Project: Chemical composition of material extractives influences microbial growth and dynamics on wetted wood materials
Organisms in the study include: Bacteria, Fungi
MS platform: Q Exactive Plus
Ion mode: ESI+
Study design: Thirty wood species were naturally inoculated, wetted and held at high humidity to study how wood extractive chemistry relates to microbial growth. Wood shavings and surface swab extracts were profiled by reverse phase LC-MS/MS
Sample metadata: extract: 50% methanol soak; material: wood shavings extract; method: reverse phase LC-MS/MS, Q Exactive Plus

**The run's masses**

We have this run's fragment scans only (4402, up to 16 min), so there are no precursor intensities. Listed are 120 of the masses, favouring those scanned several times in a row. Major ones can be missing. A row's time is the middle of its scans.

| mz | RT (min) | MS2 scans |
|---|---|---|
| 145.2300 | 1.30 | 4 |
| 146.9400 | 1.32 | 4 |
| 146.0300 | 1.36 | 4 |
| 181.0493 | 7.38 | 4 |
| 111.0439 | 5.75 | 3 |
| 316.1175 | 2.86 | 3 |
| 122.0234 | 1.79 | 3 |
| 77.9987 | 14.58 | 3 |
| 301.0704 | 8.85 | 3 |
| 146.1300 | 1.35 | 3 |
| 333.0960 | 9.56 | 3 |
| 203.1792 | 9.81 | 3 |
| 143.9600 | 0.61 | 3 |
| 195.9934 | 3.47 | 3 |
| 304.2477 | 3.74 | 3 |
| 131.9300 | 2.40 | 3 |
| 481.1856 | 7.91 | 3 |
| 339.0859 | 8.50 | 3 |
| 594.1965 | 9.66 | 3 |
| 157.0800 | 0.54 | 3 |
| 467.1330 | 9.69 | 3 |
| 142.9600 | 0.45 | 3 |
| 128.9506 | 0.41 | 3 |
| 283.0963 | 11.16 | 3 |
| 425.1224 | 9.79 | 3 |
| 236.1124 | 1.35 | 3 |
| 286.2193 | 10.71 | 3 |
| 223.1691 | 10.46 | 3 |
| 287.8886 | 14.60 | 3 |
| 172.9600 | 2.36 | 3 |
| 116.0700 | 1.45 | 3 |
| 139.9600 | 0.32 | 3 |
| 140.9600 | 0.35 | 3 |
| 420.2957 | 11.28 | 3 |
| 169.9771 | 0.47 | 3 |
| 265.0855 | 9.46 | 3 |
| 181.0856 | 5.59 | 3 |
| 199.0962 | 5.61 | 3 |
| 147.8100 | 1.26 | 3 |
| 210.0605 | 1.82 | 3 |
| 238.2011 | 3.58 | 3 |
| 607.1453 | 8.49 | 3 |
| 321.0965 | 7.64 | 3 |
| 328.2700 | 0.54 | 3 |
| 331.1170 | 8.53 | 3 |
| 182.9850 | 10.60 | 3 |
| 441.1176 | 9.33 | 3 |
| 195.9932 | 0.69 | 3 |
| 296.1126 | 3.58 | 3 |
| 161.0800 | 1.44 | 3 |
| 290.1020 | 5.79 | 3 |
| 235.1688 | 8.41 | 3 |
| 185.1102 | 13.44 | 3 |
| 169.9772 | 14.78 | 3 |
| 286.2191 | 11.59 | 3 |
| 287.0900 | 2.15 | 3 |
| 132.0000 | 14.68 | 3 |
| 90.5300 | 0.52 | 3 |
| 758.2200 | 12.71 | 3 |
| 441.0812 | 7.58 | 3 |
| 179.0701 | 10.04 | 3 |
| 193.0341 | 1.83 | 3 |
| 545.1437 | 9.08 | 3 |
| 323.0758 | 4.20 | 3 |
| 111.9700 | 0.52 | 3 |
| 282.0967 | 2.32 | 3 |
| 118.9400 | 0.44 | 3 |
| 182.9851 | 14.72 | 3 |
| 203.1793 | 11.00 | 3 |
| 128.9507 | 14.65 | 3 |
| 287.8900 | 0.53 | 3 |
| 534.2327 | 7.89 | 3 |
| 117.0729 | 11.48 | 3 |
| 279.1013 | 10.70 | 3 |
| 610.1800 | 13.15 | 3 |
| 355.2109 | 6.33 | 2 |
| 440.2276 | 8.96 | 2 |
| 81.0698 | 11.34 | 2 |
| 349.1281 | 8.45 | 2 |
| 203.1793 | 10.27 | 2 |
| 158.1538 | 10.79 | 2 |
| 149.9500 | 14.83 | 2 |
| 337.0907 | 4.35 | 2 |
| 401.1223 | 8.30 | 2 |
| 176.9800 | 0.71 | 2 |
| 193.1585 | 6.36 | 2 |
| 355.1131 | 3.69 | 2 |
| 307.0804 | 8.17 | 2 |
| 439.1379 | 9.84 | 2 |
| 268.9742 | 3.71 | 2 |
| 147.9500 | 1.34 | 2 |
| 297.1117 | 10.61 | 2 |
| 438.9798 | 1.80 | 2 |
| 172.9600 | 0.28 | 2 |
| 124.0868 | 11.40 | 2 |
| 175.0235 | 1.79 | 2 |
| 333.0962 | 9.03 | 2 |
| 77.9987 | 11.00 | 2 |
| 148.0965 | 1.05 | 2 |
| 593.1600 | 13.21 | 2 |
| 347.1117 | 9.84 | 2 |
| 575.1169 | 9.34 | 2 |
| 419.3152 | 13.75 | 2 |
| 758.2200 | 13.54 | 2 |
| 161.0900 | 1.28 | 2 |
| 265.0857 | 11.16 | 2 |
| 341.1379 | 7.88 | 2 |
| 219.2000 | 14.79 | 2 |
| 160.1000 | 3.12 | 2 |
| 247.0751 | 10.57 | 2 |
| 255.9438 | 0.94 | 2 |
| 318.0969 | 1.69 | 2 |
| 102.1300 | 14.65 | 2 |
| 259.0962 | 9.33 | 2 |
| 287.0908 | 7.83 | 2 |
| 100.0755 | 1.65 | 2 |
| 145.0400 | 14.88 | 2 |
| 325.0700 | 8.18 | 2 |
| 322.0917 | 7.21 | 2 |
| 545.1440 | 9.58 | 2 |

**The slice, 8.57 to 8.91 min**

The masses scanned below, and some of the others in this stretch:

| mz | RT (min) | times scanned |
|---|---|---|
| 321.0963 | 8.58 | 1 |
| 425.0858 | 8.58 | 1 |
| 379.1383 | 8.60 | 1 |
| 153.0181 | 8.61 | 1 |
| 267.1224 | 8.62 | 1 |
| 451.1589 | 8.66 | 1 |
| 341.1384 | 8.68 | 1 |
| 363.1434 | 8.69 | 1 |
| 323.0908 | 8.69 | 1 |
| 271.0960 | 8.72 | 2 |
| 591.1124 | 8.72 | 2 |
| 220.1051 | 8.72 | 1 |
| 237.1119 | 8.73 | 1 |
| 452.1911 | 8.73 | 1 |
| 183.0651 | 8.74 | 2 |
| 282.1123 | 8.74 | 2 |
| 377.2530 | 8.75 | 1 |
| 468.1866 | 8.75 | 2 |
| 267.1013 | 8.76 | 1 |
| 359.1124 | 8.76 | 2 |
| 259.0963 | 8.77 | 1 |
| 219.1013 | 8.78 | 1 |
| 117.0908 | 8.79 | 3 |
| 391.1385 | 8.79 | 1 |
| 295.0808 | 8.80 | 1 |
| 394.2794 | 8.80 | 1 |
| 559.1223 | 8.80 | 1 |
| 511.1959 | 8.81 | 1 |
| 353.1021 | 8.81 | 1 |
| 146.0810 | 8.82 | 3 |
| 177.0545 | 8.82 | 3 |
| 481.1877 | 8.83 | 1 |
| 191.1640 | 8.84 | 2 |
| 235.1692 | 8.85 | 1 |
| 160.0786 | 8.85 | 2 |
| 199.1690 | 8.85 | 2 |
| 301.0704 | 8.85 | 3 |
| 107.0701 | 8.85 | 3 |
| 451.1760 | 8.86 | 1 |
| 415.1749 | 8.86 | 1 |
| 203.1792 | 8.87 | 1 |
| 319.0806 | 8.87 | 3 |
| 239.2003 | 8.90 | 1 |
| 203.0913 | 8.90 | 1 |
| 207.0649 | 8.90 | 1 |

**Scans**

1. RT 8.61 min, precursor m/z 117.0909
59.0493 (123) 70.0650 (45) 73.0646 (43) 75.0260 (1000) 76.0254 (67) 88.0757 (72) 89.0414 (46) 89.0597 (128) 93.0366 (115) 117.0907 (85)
Ion formula C6H13O2+; adduct and structure open. Another ion of the same compound would help confirm this. Much of the strong signal is not assigned to this ion.

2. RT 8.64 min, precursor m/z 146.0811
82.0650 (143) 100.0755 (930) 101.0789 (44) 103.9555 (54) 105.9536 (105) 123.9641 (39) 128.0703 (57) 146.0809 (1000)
C6H12NO3+; most likely C6H11NO3 as [M+H]+. No structure assigned.
Fragment ions:
  146.0809 = C6H12NO3+ (precursor)
  128.0703 = C6H10NO2+
  100.0755 = C5H10NO+
  82.0650 = C5H8N+

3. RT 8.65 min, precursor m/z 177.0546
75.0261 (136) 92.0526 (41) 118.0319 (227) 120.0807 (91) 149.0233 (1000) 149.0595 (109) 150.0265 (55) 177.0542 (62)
[M+H-H2O]+ of C10H10O4; probably Monoethyl phthalate, CCOC(=O)c1ccccc1C(=O)O or a near isomer.
Fragment ions:
  177.0542 = C10H9O3+ (precursor)
  149.0595 = C9H9O2+
  149.0233 = C8H5O3+
Structure candidates for C10H10O4 [M+H-H2O]+, most likely first:
  Monoethyl phthalate, CCOC(=O)c1ccccc1C(=O)O, p=30%
  something else, p=70%

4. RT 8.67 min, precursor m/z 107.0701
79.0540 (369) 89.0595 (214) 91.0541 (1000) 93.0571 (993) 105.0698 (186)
C4H11O3+; most likely C4H10O3 as [M+H]+. No structure assigned. Much of the strong signal is not assigned to this ion.

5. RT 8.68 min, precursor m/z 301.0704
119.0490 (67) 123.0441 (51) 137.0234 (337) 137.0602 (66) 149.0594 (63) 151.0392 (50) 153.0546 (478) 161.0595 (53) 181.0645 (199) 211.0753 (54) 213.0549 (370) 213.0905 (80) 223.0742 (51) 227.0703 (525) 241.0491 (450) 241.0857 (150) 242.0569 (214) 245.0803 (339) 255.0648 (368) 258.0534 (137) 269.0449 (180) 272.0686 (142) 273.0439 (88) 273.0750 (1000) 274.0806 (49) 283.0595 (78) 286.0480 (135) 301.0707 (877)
Ion formula C16H13O6+; adduct and structure open.
Fragment ions:
  301.0707 = C16H13O6+ (precursor)
  286.0480 = C15H10O6+•
  283.0595 = C16H11O5+
  273.0750 = C15H13O5+
  272.0686 = C15H12O5+•
  269.0449 = C15H9O5+
  255.0648 = C15H11O4+
  245.0803 = C14H13O4+
  242.0569 = C14H10O4+•
  241.0491 = C14H9O4+
  227.0703 = C14H11O3+
  223.0742 = C15H11O2+
  213.0905 = C14H13O2+
  213.0549 = C13H9O3+
  211.0753 = C14H11O2+
  181.0645 = C13H9O+
  161.0595 = C10H9O2+
  153.0546 = C8H9O3+
  151.0392 = C8H7O3+
  149.0594 = C9H9O2+
  137.0602 = C8H9O2+
  137.0234 = C7H5O3+
  123.0441 = C7H7O2+
  119.0490 = C8H7O+

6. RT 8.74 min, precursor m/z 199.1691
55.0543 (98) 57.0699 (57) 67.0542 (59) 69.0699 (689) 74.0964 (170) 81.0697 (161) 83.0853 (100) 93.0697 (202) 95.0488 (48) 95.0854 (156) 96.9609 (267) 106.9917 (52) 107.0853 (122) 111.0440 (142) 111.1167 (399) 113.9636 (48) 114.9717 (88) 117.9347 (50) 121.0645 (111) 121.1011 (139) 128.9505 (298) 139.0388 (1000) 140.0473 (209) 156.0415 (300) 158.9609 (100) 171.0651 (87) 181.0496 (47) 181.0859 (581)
C12H23O2+; most likely C12H22O2 as [M+H]+. No structure assigned. Much of the strong signal is not assigned to this ion.

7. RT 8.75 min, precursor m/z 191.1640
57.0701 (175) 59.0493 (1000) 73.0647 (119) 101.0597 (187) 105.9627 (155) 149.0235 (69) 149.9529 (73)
C10H23O3+; most likely C10H22O3 as [M+H]+. No structure assigned. Class: Organooxygen compounds.
Fragment ions:
  101.0597 = C5H9O2+
  73.0647 = C4H9O+
  59.0493 = C3H7O+
  57.0701 = C4H9+
Structure candidates for C10H22O3 [M+H]+, most likely first:
  1-(1-butoxypropan-2-yloxy)propan-2-ol, CCCCOCC(C)OCC(C)O, p=17%
  3-(3-butoxypropoxy)propan-1-ol, CCCCOCCCOCCCO (in silico), p=3%
  something else, p=80%

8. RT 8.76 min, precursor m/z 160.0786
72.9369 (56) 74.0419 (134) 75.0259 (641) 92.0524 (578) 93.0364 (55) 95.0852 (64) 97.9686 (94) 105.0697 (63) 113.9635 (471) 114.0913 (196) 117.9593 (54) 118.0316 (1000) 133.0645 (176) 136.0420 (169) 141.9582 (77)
Precursor loses C3H6 to 118.0316. Formula candidates: C7H14NOS+ 0.58. Under C7H14NOS+: peaks explained: 118.0316 C4H8NOS+, 114.0913 C6H12NO+, 95.0852 C7H11+, 93.0364 C3H9OS+, 92.0524 C3H10NS+, 75.0259 C3H7S+. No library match.

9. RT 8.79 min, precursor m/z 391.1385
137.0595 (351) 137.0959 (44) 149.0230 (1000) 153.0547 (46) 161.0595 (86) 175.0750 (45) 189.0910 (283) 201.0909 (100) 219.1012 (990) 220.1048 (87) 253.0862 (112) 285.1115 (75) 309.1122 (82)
C20H23O8+; most likely C20H22O8 as [M+H]+. No structure assigned.
Fragment ions:
  309.1122 = C19H17O4+
  285.1115 = C17H17O4+
  253.0862 = C16H13O3+
  219.1012 = C13H15O3+
  201.0909 = C13H13O2+
  189.0910 = C12H13O2+
  175.0750 = C11H11O2+
  161.0595 = C10H9O2+
  153.0547 = C8H9O3+
  149.0230 = C8H5O3+
  137.0959 = C9H13O+
  137.0595 = C8H9O2+

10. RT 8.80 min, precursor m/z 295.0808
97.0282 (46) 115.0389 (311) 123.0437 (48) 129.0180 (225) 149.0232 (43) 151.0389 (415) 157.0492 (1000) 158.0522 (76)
Tentative composition C14H15O7+.
Fragment ions:
  157.0492 = C7H9O4+
  151.0389 = C8H7O3+
  149.0232 = C8H5O3+
  129.0180 = C5H5O4+
  123.0437 = C7H7O2+
  115.0389 = C5H7O3+
  97.0282 = C5H5O2+

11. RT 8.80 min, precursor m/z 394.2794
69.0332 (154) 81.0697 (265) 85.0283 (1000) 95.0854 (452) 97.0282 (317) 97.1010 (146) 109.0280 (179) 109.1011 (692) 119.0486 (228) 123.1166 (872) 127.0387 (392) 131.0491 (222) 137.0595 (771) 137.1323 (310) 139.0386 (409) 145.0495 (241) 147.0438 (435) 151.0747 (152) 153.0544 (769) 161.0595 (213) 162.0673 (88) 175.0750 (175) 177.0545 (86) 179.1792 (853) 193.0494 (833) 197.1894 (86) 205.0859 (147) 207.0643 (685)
Tentative composition C19H40NO7+. Another ion of the same compound would help confirm this.
Fragment ions:
  205.0859 = C12H13O3+
  197.1894 = C13H25O+
  179.1792 = C13H23+
  177.0545 = C10H9O3+
  175.0750 = C11H11O2+
  161.0595 = C10H9O2+
  153.0544 = C8H9O3+
  151.0747 = C9H11O2+
  147.0438 = C9H7O2+
  145.0495 = C6H9O4+
  139.0386 = C7H7O3+
  137.1323 = C10H17+
  137.0595 = C8H9O2+
  131.0491 = C9H7O+
  127.0387 = C6H7O3+
  123.1166 = C9H15+
  119.0486 = C8H7O+
  109.1011 = C8H13+
  109.0280 = C6H5O2+
  97.1010 = C7H13+
  97.0282 = C5H5O2+
  95.0854 = C7H11+
  85.0283 = C4H5O2+
  81.0697 = C6H9+
  69.0332 = C4H5O+

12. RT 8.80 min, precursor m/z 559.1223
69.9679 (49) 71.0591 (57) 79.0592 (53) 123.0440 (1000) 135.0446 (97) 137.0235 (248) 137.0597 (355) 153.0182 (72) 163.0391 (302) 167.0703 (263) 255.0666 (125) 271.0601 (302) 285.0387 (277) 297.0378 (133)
Ion formula C30H23O11+; adduct and structure open.
Fragment ions:
  285.0387 = C15H9O6+
  271.0601 = C15H11O5+
  167.0703 = C9H11O3+
  163.0391 = C9H7O3+
  153.0182 = C7H5O4+
  137.0597 = C8H9O2+
  137.0235 = C7H5O3+
  135.0446 = C8H7O2+
  123.0440 = C7H7O2+
Structure candidates for C30H22O11 [M+H]+, most likely first:
  O=C1CC(c2ccc(O)c(O)c2)Oc2c1c(O)cc(O)c2C1C(=O)c2c(O)cc(O)cc2OC1c1ccc(O)cc1, p=17%
  OC1=Cc2c(O)cc3c(c2OC1c1ccc(O)c(O)c1)C1(CO3)c2c(O)cc(O)cc2OC1c1ccc(O)c(O)c1, p=4%
  something else, p=79%

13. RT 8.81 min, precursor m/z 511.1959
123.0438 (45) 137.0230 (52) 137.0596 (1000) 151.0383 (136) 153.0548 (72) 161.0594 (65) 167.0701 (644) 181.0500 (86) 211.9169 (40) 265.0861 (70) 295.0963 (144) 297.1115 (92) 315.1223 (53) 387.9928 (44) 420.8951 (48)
Tentative composition C28H31O9+.
Fragment ions:
  315.1223 = C18H19O5+
  297.1115 = C18H17O4+
  295.0963 = C18H15O4+
  265.0861 = C17H13O3+
  181.0500 = C9H9O4+
  167.0701 = C9H11O3+
  161.0594 = C10H9O2+
  153.0548 = C8H9O3+
  151.0383 = C8H7O3+
  137.0596 = C8H9O2+
  137.0230 = C7H5O3+
  123.0438 = C7H7O2+

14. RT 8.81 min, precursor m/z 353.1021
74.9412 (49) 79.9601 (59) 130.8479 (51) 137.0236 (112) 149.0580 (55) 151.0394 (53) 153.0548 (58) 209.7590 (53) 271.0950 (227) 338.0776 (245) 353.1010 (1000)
Tentative composition C20H17O6+.

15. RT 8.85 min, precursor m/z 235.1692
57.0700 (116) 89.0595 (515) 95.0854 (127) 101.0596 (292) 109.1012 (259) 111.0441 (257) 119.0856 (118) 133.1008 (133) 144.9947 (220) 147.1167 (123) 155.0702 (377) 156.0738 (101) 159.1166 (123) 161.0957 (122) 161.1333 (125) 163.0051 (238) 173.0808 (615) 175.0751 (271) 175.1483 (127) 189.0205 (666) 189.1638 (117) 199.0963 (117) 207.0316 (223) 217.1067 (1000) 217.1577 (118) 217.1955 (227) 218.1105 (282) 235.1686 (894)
Tentative composition C15H23O2+. Another ion of the same compound would help confirm this. Much of the strong signal is not assigned to this ion.

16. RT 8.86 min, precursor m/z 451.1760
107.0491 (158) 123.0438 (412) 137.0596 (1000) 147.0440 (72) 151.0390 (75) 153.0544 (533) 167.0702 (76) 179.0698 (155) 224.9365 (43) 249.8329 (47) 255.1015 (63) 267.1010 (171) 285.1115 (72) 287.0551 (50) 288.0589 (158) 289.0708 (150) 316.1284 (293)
Low-mass fragments fit 153.0544 C8H9O3+, 123.0438 C7H7O2+, 107.0491 C7H7O+. No confident formula. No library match.

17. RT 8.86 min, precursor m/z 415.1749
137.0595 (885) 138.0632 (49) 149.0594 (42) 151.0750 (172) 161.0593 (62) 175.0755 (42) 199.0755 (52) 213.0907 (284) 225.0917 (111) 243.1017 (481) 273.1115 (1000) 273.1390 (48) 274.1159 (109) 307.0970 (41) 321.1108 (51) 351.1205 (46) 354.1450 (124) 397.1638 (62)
C23H27O7+; most likely C23H26O7 as [M+H]+. No structure assigned.
Fragment ions:
  397.1638 = C23H25O6+
  354.1450 = C21H22O5+•
  321.1108 = C20H17O4+
  273.1115 = C16H17O4+
  243.1017 = C15H15O3+
  225.0917 = C15H13O2+
  213.0907 = C14H13O2+
  199.0755 = C13H11O2+
  175.0755 = C11H11O2+
  161.0593 = C10H9O2+
  151.0750 = C9H11O2+
  149.0594 = C9H9O2+
  137.0595 = C8H9O2+

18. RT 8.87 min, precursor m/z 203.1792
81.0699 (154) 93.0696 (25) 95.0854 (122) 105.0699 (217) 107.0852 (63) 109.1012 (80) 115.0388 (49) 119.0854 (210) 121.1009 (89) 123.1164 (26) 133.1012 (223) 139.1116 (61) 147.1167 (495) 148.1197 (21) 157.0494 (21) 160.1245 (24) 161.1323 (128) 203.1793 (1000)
Ion formula C15H23+; adduct and structure open.
Fragment ions:
  203.1793 = C15H23+ (precursor)
  161.1323 = C12H17+
  147.1167 = C11H15+
  133.1012 = C10H13+
  123.1164 = C9H15+
  121.1009 = C9H13+
  119.0854 = C9H11+
  109.1012 = C8H13+
  107.0852 = C8H11+
  105.0699 = C8H9+
  95.0854 = C7H11+
  93.0696 = C7H9+
  81.0699 = C6H9+

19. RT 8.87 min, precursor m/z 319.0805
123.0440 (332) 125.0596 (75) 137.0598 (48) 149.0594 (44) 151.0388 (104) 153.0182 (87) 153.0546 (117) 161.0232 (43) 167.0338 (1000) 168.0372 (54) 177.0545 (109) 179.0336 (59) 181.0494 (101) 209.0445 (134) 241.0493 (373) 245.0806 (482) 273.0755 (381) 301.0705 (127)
Tentatively COc1cc(O)c2c(c1)OC(c1ccc(O)c(O)c1)C(O)C2=O (C16H14O7, [M+H]+).
Fragment ions:
  301.0705 = C16H13O6+
  273.0755 = C15H13O5+
  245.0806 = C14H13O4+
  241.0493 = C14H9O4+
  209.0445 = C10H9O5+
  181.0494 = C9H9O4+
  179.0336 = C9H7O4+
  177.0545 = C10H9O3+
  167.0338 = C8H7O4+
  161.0232 = C9H5O3+
  153.0546 = C8H9O3+
  153.0182 = C7H5O4+
  151.0388 = C8H7O3+
  149.0594 = C9H9O2+
  137.0598 = C8H9O2+
  125.0596 = C7H9O2+
  123.0440 = C7H7O2+
Structure candidates for C16H14O7 [M+H]+, most likely first:
  COc1cc(O)c2c(c1)OC(c1ccc(O)c(O)c1)C(O)C2=O, p=54%
  Cc1c(O)cc2c(c1O)C(=O)C(O)C(c1ccc(O)c(O)c1)O2, p=11%
  Cc1c(O)cc(O)c2c1OC(c1ccc(O)c(O)c1)C(O)C2=O, p=5%
  something else, p=30%

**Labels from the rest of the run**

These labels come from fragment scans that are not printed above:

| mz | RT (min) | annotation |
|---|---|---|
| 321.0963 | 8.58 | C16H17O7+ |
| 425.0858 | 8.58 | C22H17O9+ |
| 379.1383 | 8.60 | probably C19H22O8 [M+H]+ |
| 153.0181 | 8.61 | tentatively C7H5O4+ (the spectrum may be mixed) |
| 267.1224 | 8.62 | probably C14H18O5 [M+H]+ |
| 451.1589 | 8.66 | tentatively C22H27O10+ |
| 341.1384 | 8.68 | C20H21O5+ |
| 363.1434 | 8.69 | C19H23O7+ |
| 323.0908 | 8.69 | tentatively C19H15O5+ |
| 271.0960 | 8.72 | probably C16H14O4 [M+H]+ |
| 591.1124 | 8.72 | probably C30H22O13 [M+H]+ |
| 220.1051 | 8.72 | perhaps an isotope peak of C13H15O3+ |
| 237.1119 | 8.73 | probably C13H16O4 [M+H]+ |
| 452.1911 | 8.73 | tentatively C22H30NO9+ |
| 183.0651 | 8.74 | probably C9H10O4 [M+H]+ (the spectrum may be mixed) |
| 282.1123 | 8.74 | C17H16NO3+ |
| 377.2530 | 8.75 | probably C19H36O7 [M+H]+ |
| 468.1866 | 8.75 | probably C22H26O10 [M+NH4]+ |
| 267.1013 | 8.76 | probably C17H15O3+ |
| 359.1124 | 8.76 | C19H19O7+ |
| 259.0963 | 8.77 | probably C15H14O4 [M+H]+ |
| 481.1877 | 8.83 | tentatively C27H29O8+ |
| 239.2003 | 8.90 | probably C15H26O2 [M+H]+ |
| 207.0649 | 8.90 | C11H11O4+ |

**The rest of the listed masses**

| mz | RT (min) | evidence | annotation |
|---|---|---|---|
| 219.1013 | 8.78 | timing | probably [M+H-H2O]+ of the molecule that gives 237.1119 (C13H16O4) |
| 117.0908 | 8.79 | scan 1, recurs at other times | probably C6H13O2+ (the spectrum may be mixed) (perhaps background, or a peak's tail) |
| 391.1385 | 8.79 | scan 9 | probably C20H22O8 [M+H]+ |
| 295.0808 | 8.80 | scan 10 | tentatively C14H15O7+ |
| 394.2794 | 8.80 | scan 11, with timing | probably [M+NH4]+ of the molecule that gives 377.2530 (C19H36O7) |
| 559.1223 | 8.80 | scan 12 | C30H23O11+ |
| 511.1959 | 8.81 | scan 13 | tentatively C28H31O9+ |
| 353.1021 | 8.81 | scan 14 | tentatively C20H17O6+ |
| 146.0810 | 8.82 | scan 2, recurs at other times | probably C6H11NO3 [M+H]+ (perhaps background, or a peak's tail) |
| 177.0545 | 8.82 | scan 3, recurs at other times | likely Monoethyl phthalate or an isomer, C10H10O4 [M+H-H2O]+, usually a lab contaminant (perhaps background, or a peak's tail) |
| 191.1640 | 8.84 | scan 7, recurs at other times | probably C10H22O3 [M+H]+ (perhaps background, or a peak's tail) |
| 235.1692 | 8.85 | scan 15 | tentatively C15H23O2+ (the spectrum may be mixed) |
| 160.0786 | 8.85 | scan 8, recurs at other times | unlabelled (perhaps background, or a peak's tail) |
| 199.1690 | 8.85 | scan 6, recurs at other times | probably C12H22O2 [M+H]+ (the spectrum may be mixed) (perhaps background, or a peak's tail) |
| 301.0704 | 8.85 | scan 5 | C16H13O6+ |
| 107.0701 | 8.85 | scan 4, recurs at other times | probably C4H10O3 [M+H]+ (the spectrum may be mixed) (perhaps background, or a peak's tail) |
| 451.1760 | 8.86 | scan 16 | unlabelled |
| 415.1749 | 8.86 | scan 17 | probably C23H26O7 [M+H]+ |
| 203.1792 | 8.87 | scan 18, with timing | probably [M+H-2H2O]+ of the molecule that gives 239.2003 (C15H26O2) |
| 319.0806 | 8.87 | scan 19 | tentatively COc1cc(O)c2c(c1)OC(c1ccc(O)c(O)c1)C(O)C2=O, C16H14O7 [M+H]+ |
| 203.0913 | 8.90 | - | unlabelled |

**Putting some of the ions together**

- At 8.73 min, 2 masses probably come from one molecule, C13H16O4: 237.1119 [M+H]+ and 219.1013 [M+H-H2O]+.
- At 8.75 min, 2 masses probably come from one molecule, C19H36O7: 377.2530 [M+H]+ and 394.2794 [M+NH4]+.
- At 8.90 min, 2 masses probably come from one molecule, C15H26O2: 239.2003 [M+H]+ and 203.1792 [M+H-2H2O]+.